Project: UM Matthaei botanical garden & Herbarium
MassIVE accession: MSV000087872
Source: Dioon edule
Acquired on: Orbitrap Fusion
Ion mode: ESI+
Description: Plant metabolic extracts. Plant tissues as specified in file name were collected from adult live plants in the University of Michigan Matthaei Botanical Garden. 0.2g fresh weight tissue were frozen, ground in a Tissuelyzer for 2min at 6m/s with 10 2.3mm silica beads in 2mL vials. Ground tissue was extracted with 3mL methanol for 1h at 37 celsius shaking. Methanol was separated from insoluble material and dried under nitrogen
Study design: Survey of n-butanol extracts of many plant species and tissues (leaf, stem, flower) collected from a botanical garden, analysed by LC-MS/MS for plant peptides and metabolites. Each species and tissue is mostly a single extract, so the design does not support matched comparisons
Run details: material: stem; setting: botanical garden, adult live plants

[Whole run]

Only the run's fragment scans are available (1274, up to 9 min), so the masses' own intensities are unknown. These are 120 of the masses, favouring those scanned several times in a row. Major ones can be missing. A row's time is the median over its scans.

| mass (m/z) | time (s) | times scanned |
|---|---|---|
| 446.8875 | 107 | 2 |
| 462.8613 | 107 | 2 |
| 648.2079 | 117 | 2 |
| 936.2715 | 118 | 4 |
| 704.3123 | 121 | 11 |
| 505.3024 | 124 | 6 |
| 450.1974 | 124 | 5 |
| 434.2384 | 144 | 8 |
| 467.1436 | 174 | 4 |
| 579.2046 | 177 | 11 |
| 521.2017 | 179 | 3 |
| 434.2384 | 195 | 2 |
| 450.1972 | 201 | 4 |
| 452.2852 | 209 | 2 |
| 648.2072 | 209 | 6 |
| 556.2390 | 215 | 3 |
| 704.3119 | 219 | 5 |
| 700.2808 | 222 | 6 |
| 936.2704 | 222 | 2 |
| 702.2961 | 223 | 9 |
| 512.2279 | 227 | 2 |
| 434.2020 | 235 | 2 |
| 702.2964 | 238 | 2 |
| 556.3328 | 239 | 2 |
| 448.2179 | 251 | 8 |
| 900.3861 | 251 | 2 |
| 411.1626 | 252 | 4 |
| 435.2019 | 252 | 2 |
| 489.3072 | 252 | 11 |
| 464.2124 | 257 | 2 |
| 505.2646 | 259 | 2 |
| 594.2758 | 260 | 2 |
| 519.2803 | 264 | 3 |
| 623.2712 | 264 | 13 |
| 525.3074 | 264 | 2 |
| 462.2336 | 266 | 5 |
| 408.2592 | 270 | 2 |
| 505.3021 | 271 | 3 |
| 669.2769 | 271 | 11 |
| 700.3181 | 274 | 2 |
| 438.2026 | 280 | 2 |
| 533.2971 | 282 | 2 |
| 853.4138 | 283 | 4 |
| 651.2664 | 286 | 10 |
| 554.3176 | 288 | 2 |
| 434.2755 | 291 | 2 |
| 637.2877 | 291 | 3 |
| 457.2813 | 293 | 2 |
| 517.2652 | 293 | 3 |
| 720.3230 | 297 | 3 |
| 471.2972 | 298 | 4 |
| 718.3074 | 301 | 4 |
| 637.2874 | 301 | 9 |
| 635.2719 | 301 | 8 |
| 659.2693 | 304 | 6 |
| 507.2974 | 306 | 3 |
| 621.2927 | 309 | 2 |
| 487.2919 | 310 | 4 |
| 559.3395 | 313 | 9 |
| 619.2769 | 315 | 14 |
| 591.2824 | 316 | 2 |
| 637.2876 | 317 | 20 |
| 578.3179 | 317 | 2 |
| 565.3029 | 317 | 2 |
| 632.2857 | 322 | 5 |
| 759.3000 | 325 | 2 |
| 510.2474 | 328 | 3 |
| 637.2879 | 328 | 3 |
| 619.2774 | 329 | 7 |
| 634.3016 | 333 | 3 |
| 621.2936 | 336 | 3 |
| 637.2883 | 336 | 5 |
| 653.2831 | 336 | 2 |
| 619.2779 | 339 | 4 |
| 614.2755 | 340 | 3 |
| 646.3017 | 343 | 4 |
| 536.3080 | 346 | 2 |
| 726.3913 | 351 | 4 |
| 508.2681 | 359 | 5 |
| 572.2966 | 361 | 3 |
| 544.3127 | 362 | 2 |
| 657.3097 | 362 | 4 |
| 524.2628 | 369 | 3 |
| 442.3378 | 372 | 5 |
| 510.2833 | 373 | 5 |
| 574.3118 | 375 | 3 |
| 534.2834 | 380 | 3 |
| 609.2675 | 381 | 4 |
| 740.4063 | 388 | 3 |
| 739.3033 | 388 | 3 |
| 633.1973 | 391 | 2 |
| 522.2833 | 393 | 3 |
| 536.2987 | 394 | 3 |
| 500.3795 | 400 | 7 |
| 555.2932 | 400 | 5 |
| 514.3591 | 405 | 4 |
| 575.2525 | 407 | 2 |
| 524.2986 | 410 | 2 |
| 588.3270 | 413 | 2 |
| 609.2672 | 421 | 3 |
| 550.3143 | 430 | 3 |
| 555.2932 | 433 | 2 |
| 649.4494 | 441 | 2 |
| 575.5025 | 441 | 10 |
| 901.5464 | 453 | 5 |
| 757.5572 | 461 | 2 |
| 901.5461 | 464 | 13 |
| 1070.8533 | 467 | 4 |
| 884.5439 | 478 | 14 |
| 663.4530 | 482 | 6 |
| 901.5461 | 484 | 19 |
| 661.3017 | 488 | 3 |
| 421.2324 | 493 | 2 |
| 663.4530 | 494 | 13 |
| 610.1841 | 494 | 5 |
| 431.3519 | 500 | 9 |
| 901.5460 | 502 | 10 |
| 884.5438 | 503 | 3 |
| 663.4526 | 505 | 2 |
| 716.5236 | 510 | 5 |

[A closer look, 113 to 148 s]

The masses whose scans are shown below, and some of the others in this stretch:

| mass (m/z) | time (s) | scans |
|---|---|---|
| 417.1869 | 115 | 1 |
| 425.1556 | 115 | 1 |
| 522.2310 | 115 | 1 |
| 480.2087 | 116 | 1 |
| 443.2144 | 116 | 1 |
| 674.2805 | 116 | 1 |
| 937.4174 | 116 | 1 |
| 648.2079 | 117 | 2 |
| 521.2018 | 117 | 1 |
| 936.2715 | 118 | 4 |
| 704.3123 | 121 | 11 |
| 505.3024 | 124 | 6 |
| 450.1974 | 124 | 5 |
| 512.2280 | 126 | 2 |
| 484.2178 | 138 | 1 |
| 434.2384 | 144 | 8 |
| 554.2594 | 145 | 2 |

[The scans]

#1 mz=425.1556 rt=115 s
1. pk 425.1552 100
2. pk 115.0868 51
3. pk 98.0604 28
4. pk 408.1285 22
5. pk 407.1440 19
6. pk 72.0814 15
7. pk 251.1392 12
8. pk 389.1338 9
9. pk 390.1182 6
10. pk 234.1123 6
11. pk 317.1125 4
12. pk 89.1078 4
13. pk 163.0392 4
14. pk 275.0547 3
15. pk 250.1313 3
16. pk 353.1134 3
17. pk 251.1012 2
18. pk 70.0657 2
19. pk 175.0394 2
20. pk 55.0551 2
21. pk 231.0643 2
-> Likely formula C19H24N2O9 ([M+H]+, ion C19H25N2O9+). Estimated probability 0.86.
Assigned peaks: 55.0551 = C4H7+; 70.0657 = C4H8N+; 72.0814 = C4H10N+; 89.1078 = C4H13N2+; 98.0604 = C5H8NO+; 115.0868 = C5H11N2O+; 163.0392 = C9H7O3+; 175.0394 = C10H7O3+; 234.1123 = C13H16NO3+; 251.1392 = C13H19N2O3+; 275.0547 = C14H11O6+; 317.1125 = C16H17N2O5+; 353.1134 = C19H17N2O5+; 389.1338 = C19H21N2O7+; 390.1182 = C19H20NO8+; 407.1440 = C19H23N2O8+; 408.1285 = C19H22NO9+; 425.1552 = C19H25N2O9+ precursor

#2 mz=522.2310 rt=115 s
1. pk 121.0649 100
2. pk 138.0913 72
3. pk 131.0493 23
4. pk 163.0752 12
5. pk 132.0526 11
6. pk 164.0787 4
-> Likely formula C24H37NO10 ([M+Na]+, ion C24H37NNaO10+). Another ion of the same compound would help confirm this. Estimated probability 0.84.
Assigned peaks: 121.0649 = C8H9O+; 131.0493 = C9H7O+; 138.0913 = C8H12NO+; 163.0752 = C10H11O2+

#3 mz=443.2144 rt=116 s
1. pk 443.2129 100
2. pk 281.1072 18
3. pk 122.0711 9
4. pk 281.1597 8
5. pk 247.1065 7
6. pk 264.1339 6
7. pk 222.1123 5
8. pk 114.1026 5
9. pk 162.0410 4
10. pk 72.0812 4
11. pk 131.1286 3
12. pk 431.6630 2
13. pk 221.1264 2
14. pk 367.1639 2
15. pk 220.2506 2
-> Ion formula probably C22H32N2NaO6+. Another ion of the same compound would help confirm this. Estimated probability 0.57.
Assigned peaks: 72.0812 = C4H10N+; 162.0410 = C6H7N2NaO2+•; 221.1264 = C10H18N2NaO2+; 222.1123 = C12H16NO3+; 367.1639 = C19H24N2NaO4+; 443.2129 = C22H32N2NaO6+ precursor

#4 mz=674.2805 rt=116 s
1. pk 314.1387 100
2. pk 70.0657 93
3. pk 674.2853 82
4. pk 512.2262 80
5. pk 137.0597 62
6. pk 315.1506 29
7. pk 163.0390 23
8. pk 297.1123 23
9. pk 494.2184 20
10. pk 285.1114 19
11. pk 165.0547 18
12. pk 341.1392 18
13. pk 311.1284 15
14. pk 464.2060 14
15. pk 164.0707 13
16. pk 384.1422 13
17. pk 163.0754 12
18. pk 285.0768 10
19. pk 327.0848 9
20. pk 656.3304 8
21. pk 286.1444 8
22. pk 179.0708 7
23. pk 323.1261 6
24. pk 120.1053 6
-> Losses from the precursor: C6H12O6 to 494.2184. Low-mass fragments fit 137.0597 C8H9O2+. Formula: undetermined. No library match.

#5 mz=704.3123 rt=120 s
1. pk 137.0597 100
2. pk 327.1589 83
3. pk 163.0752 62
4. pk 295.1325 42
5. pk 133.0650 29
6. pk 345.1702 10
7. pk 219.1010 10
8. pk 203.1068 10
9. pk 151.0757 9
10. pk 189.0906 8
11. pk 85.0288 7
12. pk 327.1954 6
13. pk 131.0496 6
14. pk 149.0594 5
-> Likely formula C32H46O16 ([M+NH4]+, ion C32H50NO16+). Estimated probability 0.99. Likely class: Lignan glycosides.
Assigned peaks: 85.0288 = C4H5O2+; 131.0496 = C9H7O+; 133.0650 = C9H9O+; 137.0597 = C8H9O2+; 149.0594 = C9H9O2+; 151.0757 = C9H11O2+; 163.0752 = C10H11O2+; 189.0906 = C12H13O2+; 203.1068 = C13H15O2+; 219.1010 = C13H15O3+; 295.1325 = C19H19O3+; 327.1589 = C20H23O4+; 327.1954 = C21H27O3+; 345.1702 = C20H25O5+

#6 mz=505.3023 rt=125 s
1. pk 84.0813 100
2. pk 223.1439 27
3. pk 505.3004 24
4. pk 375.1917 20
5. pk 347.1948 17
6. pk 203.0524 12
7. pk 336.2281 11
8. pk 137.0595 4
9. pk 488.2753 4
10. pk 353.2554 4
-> Ion formula probably C26H41N4O6+. Estimated probability 0.76. Likely class: Carboxylic acids and derivatives.
Assigned peaks: 84.0813 = C5H10N+; 137.0595 = C8H9O2+; 223.1439 = C12H19N2O2+; 336.2281 = C18H30N3O3+; 353.2554 = C18H33N4O3+; 375.1917 = C20H27N2O5+; 488.2753 = C26H38N3O6+; 505.3004 = C26H41N4O6+ precursor

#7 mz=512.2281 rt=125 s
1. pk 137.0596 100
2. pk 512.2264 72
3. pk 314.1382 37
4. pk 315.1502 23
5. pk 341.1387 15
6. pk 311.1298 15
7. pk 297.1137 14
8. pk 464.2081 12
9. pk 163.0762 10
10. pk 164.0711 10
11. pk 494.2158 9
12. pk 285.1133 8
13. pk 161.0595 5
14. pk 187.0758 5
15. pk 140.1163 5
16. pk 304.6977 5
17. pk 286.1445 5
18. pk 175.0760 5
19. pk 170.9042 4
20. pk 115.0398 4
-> Likely formula C28H33NO8 ([M+H]+, ion C28H34NO8+). Estimated probability 0.85.
Ranked candidates for C28H33NO8 [M+H]+: COc1cc(C(O)C(CO)Oc2ccc(CCC3NCCc4cc(O)c(O)cc43)cc2OC)ccc1O (in silico), p=0.14; not listed, p=0.86
Assigned peaks: 115.0398 = C5H7O3+; 137.0596 = C8H9O2+; 161.0595 = C10H9O2+; 163.0762 = C10H11O2+; 164.0711 = C9H10NO2+; 175.0760 = C11H11O2+; 187.0758 = C12H11O2+; 285.1133 = C17H17O4+; 286.1445 = C17H20NO3+; 314.1382 = C18H20NO4+; 341.1387 = C20H21O5+; 464.2081 = C27H30NO6+; 512.2264 = C28H34NO8+ precursor

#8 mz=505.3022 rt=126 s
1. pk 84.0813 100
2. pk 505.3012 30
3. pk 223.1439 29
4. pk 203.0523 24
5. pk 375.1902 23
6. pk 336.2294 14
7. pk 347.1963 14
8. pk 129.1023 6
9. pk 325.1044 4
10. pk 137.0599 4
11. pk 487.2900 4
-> Ion formula probably C26H41N4O6+. Estimated probability 0.76. Likely class: Carboxylic acids and derivatives.
Assigned peaks: 84.0813 = C5H10N+; 129.1023 = C6H13N2O+; 137.0599 = C8H9O2+; 223.1439 = C12H19N2O2+; 336.2294 = C20H32O4+•; 347.1963 = C19H27N2O4+; 505.3012 = C26H41N4O6+ precursor

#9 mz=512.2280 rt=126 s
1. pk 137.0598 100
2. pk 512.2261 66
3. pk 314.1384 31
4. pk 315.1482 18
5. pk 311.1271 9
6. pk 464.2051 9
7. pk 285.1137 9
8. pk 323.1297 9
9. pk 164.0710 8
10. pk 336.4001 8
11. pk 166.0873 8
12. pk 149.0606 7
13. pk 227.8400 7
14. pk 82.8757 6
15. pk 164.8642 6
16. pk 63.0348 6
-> Likely formula C28H33NO8 ([M+H]+, ion C28H34NO8+). Estimated probability 0.83.
Ranked candidates for C28H33NO8 [M+H]+: COc1cc(C(O)C(CO)Oc2ccc(CCC3NCCc4cc(O)c(O)cc43)cc2OC)ccc1O (in silico), p=0.14; not listed, p=0.86
Assigned peaks: 137.0598 = C8H9O2+; 149.0606 = C9H9O2+; 164.0710 = C9H10NO2+; 166.0873 = C9H12NO2+; 311.1271 = C19H19O4+; 314.1384 = C18H20NO4+; 512.2261 = C28H34NO8+ precursor

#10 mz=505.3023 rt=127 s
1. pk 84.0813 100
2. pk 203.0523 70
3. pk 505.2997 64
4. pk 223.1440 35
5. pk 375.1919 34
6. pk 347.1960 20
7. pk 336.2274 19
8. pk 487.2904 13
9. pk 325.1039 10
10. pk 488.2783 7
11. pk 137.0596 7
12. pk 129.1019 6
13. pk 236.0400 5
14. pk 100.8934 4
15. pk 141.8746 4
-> Ion formula probably C26H41N4O6+. Estimated probability 0.76.
Assigned peaks: 84.0813 = C5H10N+; 129.1019 = C6H13N2O+; 137.0596 = C8H9O2+; 223.1440 = C12H19N2O2+; 336.2274 = C18H30N3O3+; 347.1960 = C19H27N2O4+; 375.1919 = C20H27N2O5+; 487.2904 = C26H39N4O5+; 505.2997 = C26H41N4O6+ precursor

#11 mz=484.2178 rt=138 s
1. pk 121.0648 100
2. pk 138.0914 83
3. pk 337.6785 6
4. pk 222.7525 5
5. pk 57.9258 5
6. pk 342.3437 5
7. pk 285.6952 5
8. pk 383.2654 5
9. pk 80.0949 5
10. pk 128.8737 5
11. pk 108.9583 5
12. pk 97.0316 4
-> Ion formula probably C23H34NO10+. Estimated probability 0.51.
Assigned peaks: 121.0648 = C8H9O+

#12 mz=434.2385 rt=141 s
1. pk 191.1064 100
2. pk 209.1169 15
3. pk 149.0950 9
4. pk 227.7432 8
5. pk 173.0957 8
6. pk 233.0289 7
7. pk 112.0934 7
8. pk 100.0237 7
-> Likely formula C20H32O9 ([M+NH4]+, ion C20H36NO9+). Estimated probability 0.85.
Assigned peaks: 173.0957 = C12H13O+; 191.1064 = C12H15O2+; 209.1169 = C12H17O3+; 233.0289 = C8H9O8+

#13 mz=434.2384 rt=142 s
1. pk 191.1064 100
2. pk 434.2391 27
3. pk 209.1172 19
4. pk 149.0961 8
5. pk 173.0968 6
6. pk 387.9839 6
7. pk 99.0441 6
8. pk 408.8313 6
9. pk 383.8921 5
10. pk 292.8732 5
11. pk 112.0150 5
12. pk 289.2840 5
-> Likely formula C20H32O9 ([M+NH4]+, ion C20H36NO9+). Estimated probability 0.85.
Assigned peaks: 99.0441 = C5H7O2+; 149.0961 = C10H13O+; 173.0968 = C12H13O+; 191.1064 = C12H15O2+; 209.1172 = C12H17O3+; 434.2391 = C20H36NO9+ precursor

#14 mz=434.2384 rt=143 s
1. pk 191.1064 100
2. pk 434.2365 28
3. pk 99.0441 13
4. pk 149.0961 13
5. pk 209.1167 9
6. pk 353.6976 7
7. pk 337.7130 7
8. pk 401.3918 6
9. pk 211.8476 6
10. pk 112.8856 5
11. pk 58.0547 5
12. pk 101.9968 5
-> Likely formula C20H32O9 ([M+NH4]+, ion C20H36NO9+). Estimated probability 0.84.
Assigned peaks: 99.0441 = C5H7O2+; 149.0961 = C10H13O+; 191.1064 = C12H15O2+; 209.1167 = C12H17O3+; 434.2365 = C20H36NO9+ precursor

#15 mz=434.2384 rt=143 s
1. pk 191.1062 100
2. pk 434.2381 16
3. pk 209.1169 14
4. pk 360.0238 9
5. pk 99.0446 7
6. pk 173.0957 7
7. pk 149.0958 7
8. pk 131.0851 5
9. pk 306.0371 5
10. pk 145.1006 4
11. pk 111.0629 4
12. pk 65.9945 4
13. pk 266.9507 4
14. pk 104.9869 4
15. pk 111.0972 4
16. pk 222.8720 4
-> Likely formula C20H32O9 ([M+NH4]+, ion C20H36NO9+). Estimated probability 0.85.
Assigned peaks: 99.0446 = C5H7O2+; 131.0851 = C10H11+; 145.1006 = C11H13+; 149.0958 = C10H13O+; 173.0957 = C12H13O+; 191.1062 = C12H15O2+; 209.1169 = C12H17O3+; 434.2381 = C20H36NO9+ precursor

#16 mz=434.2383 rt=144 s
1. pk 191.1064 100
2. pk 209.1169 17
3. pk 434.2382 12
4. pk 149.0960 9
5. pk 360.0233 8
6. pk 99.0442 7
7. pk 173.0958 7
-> Likely formula C20H32O9 ([M+NH4]+, ion C20H36NO9+). Estimated probability 0.85.
Assigned peaks: 99.0442 = C5H7O2+; 149.0960 = C10H13O+; 173.0958 = C12H13O+; 191.1064 = C12H15O2+; 209.1169 = C12H17O3+; 434.2382 = C20H36NO9+ precursor

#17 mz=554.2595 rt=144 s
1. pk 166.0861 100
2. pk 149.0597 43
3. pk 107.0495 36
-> Formula candidates: C27H40NO11+ 0.77. If right, neutral C27H36O11, [M+NH4]+. Under C27H40NO11+: assigned ions: 166.0861 C9H12NO2+, 149.0597 C9H9O2+, 107.0495 C7H7O+. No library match.

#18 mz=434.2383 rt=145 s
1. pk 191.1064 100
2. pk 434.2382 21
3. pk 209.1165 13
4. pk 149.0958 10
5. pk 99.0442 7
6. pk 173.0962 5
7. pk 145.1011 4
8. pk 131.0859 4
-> Likely formula C20H32O9 ([M+NH4]+, ion C20H36NO9+). Estimated probability 0.87.
Assigned peaks: 99.0442 = C5H7O2+; 131.0859 = C10H11+; 145.1011 = C11H13+; 149.0958 = C10H13O+; 173.0962 = C12H13O+; 191.1064 = C12H15O2+; 209.1165 = C12H17O3+; 434.2382 = C20H36NO9+ precursor

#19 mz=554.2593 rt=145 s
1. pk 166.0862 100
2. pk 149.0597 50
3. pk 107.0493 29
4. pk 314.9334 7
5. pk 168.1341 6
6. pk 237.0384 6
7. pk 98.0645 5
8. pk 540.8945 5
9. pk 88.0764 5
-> Low-mass fragments fit 107.0493 C7H7O+. Formula candidates: C27H40NO11+ 0.49. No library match.

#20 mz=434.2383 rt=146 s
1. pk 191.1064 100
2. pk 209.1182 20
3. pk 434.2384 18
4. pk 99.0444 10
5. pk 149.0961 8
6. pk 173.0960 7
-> Likely formula C20H32O9 ([M+NH4]+, ion C20H36NO9+). Estimated probability 0.86.
Assigned peaks: 99.0444 = C5H7O2+; 149.0961 = C10H13O+; 173.0960 = C12H13O+; 191.1064 = C12H15O2+; 209.1182 = C12H17O3+; 434.2384 = C20H36NO9+ precursor

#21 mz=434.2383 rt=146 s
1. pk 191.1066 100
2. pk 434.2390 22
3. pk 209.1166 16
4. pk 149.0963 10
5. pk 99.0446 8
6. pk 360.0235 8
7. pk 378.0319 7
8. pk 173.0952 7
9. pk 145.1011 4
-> Likely formula C20H32O9 ([M+NH4]+, ion C20H36NO9+). Estimated probability 0.87.
Assigned peaks: 99.0446 = C5H7O2+; 145.1011 = C11H13+; 149.0963 = C10H13O+; 173.0952 = C12H13O+; 191.1066 = C12H15O2+; 209.1166 = C12H17O3+; 434.2390 = C20H36NO9+ precursor

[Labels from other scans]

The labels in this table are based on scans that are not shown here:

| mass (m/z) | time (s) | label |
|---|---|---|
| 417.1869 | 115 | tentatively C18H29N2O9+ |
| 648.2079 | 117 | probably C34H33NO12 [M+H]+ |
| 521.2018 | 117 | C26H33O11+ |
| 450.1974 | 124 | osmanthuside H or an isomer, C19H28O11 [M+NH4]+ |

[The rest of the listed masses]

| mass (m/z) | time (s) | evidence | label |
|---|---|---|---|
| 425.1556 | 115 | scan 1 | probably C19H24N2O9 [M+H]+ |
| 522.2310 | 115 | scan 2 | probably C24H37NO10 [M+Na]+ |
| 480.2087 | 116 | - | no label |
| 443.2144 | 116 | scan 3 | tentatively C22H32N2NaO6+ |
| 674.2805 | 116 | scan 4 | no label |
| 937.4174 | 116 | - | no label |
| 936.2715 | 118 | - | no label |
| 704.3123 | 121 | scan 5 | probably C32H46O16 [M+NH4]+ |
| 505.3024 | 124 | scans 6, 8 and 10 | tentatively C26H41N4O6+ |
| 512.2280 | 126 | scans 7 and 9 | probably C28H33NO8 [M+H]+ |
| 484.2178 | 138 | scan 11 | tentatively C23H34NO10+ |
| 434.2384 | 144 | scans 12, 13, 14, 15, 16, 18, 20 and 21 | probably C20H32O9 [M+NH4]+ |
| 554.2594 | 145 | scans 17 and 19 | no label |